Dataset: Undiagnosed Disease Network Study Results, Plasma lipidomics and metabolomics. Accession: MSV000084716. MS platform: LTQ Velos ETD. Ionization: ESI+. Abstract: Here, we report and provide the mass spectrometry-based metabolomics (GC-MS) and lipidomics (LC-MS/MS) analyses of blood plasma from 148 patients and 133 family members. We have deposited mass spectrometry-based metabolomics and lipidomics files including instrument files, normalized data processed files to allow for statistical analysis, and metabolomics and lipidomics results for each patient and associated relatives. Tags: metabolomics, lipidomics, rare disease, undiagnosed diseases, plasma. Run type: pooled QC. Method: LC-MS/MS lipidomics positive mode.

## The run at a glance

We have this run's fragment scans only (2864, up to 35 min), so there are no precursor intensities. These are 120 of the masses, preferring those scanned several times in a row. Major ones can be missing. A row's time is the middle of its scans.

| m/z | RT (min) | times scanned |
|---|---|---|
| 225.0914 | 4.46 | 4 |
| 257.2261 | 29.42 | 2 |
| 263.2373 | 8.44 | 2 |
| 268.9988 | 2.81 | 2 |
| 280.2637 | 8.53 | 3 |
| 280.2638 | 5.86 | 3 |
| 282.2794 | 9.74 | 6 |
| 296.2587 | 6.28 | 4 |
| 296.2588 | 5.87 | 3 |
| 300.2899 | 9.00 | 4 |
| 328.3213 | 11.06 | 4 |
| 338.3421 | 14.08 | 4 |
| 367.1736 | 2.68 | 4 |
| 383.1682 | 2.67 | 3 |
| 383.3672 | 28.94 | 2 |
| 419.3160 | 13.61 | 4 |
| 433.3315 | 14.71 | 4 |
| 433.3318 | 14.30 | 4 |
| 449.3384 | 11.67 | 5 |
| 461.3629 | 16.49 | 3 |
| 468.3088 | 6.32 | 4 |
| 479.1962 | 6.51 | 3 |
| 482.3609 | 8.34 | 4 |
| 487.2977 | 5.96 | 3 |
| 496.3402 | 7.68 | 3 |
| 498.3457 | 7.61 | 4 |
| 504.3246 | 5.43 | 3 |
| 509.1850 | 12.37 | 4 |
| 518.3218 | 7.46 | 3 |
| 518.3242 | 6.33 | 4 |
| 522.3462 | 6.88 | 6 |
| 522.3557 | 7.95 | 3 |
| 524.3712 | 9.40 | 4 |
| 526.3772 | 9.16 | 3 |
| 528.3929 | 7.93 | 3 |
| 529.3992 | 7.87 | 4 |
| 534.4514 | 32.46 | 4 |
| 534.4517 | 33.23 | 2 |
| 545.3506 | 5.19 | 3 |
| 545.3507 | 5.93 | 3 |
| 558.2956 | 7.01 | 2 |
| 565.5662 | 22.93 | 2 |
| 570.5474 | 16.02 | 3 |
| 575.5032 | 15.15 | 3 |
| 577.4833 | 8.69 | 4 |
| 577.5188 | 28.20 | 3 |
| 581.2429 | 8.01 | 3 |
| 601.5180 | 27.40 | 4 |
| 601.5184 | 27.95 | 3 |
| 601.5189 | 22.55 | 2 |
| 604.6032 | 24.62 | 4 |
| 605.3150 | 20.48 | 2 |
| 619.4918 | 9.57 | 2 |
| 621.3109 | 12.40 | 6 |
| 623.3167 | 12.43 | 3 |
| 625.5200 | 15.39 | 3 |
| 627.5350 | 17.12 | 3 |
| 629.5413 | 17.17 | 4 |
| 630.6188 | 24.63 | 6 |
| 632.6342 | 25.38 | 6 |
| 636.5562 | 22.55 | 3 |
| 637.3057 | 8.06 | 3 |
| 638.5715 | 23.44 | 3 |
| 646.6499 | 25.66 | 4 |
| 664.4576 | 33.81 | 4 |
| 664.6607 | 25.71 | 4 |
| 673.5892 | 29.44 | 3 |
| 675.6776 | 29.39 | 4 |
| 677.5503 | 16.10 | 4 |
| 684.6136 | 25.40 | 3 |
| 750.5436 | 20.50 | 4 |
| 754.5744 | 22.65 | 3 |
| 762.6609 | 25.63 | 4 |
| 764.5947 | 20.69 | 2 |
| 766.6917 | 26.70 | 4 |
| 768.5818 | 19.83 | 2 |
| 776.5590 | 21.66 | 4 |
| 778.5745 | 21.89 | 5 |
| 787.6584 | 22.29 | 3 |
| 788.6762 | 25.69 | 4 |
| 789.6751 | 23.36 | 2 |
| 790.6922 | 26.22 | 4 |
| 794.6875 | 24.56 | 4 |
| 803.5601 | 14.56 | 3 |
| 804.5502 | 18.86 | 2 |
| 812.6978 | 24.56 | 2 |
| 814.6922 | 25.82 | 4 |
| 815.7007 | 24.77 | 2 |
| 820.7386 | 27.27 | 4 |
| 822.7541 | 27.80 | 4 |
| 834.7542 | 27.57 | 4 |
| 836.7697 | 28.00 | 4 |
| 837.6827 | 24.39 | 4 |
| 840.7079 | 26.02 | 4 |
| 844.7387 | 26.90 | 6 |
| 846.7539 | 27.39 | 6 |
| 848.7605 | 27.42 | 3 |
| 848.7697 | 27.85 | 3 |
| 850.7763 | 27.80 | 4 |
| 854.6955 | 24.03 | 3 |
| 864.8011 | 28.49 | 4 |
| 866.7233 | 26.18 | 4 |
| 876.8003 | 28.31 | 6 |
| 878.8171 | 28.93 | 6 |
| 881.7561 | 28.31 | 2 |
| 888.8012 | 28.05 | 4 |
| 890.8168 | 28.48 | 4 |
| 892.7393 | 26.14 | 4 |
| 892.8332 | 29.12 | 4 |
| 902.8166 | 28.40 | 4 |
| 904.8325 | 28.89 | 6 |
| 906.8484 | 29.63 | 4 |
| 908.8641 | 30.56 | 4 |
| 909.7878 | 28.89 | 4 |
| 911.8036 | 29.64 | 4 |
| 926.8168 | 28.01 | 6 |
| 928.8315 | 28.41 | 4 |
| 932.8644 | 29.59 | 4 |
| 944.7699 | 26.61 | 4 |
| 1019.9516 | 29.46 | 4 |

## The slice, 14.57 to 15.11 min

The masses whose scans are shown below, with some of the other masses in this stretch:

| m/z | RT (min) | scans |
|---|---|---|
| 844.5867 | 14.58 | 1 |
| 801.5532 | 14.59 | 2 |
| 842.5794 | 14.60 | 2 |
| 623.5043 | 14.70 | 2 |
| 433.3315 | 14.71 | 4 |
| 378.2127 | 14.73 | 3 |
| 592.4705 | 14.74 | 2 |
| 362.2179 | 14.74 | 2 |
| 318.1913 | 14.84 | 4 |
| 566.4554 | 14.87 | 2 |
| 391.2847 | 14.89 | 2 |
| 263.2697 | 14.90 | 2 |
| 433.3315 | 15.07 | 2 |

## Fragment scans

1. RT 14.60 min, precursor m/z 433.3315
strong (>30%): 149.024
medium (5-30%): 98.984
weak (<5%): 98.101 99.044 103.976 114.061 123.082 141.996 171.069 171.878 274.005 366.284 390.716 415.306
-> Ion formula probably C27H45O4+.
Peaks: 149.024 = C8H5O3+
Candidates for C27H44O4 [M+H]+, with the chance of each: 2-O-decyl 1-O-nonyl benzene-1,2-dicarboxylate, CCCCCCCCCCOC(=O)c1ccccc1C(=O)OCCCCCCCCC (0.16); something else (0.84)

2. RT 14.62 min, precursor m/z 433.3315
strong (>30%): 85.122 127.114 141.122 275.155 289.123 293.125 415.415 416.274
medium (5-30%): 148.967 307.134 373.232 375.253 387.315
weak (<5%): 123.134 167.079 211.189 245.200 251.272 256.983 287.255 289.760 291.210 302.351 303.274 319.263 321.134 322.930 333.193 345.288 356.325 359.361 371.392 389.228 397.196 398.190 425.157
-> Ion formula probably C27H45O4+. A better scan would help confirm this. Some main peaks are unassigned, so the spectrum may be mixed.

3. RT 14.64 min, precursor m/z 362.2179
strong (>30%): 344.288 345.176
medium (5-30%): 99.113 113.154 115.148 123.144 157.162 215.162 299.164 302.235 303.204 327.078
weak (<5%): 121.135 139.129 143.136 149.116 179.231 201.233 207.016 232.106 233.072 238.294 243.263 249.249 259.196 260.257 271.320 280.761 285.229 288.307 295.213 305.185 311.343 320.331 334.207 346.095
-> Ion formula probably C17H32NO7+. A better scan would help confirm this.

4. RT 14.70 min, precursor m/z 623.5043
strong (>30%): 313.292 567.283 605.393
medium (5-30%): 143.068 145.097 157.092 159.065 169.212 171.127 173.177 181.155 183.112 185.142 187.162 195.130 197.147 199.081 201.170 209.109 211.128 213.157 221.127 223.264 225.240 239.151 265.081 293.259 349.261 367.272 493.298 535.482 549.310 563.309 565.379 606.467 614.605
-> Composition C41H67O4+; not identified further. A better scan would help confirm this.

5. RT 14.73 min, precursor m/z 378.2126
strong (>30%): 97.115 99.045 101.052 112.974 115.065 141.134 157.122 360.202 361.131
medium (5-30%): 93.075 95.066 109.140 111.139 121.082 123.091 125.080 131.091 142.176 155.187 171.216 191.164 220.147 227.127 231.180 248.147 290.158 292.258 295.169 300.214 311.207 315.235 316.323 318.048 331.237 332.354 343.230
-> Precursor loses H2O to 360.202. By mass alone: 157.122 C9H17O2+.

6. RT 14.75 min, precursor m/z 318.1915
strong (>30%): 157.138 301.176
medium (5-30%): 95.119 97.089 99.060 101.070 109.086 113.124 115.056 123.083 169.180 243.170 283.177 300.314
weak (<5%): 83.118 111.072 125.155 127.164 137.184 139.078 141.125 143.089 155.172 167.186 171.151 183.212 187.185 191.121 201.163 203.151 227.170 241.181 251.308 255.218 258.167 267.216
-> Composition C15H28NO6+; not identified further. A better scan would help confirm this. Some main peaks are unassigned, so the spectrum may be mixed.

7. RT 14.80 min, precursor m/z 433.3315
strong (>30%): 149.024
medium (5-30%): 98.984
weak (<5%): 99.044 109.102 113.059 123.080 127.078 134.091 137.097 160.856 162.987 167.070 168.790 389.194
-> Ion formula probably C27H45O4+.
Peaks: 149.024 = C8H5O3+

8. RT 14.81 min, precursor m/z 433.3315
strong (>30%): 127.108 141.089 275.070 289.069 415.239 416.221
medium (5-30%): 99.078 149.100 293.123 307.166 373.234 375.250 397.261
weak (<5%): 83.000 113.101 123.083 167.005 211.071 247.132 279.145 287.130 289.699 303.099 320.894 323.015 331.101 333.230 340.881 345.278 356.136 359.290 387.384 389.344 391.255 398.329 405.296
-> Ion formula probably C27H45O4+. A better scan would help confirm this. Some main peaks are unassigned, so the spectrum may be mixed.

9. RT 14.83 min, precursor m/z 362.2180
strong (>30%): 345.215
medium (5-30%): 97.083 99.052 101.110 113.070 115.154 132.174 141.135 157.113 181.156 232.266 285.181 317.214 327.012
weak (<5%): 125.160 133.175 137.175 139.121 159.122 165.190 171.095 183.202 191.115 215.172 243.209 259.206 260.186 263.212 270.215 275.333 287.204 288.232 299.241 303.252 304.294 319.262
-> Composition C17H32NO7+; not identified further. A better scan would help confirm this.

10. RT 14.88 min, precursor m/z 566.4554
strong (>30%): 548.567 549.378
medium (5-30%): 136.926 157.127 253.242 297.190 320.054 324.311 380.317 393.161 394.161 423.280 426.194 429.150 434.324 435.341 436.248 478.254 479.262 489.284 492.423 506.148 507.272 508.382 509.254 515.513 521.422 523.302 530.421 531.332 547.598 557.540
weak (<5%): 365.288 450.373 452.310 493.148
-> Composition C30H65NO6P+; not identified further. A better scan would help confirm this.

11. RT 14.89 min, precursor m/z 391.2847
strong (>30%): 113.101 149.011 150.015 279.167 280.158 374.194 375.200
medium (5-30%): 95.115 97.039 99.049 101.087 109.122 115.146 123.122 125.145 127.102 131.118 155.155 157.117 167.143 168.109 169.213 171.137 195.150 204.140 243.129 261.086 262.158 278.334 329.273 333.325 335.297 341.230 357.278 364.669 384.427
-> Ion formula probably C24H39O4+. Some main peaks are unassigned, so the spectrum may be mixed.

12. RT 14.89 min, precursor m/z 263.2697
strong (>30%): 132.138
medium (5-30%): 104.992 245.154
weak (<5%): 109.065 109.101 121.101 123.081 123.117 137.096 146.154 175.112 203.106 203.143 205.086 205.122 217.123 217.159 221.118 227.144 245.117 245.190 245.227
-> Ion formula probably C14H35N2O2+.
Peaks: 132.138 = C7H18NO+ loss of C7H17NO

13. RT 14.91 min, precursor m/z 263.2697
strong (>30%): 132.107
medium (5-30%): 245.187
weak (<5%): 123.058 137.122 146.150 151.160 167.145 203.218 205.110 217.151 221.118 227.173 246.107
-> Ion formula probably C14H35N2O2+. A better scan would help confirm this. Some main peaks are unassigned, so the spectrum may be mixed.

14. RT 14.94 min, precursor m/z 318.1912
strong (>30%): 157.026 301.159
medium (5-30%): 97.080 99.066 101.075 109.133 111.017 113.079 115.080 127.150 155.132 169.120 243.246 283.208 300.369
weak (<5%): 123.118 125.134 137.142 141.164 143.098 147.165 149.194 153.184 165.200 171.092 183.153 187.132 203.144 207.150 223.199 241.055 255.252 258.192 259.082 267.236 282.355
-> Composition C15H28NO6+; not identified further. A better scan would help confirm this. Some main peaks are unassigned, so the spectrum may be mixed.

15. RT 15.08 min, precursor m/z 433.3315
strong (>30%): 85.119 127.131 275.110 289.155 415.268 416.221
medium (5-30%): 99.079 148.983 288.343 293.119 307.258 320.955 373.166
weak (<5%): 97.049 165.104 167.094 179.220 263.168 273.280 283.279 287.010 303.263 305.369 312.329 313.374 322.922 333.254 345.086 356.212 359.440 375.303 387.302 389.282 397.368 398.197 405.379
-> Ion formula probably C27H45O4+. A better scan would help confirm this. Some main peaks are unassigned, so the spectrum may be mixed.

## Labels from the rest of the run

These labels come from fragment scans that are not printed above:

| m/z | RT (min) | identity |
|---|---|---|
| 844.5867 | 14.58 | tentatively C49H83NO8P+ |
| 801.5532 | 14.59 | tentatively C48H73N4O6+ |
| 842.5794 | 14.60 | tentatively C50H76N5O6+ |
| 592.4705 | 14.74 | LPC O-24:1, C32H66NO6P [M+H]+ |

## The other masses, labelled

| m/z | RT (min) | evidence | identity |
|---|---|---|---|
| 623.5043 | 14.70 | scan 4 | probably C41H67O4+ |
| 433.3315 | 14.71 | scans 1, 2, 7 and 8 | tentatively C27H45O4+ |
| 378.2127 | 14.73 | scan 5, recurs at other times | unknown (perhaps background, or a peak's tail) |
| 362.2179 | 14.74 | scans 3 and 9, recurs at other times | tentatively C17H32NO7+ (perhaps background, or a peak's tail) |
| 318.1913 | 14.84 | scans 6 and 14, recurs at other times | probably C15H28NO6+ (the spectrum may be mixed) (perhaps background, or a peak's tail) |
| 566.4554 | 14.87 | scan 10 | probably C30H65NO6P+ |
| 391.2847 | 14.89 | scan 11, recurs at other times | tentatively C24H39O4+ (the spectrum may be mixed) (perhaps background, or a peak's tail) |
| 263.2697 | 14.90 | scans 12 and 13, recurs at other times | tentatively C14H35N2O2+ (perhaps background, or a peak's tail) |
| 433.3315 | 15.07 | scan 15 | tentatively C27H45O4+ (the spectrum may be mixed) |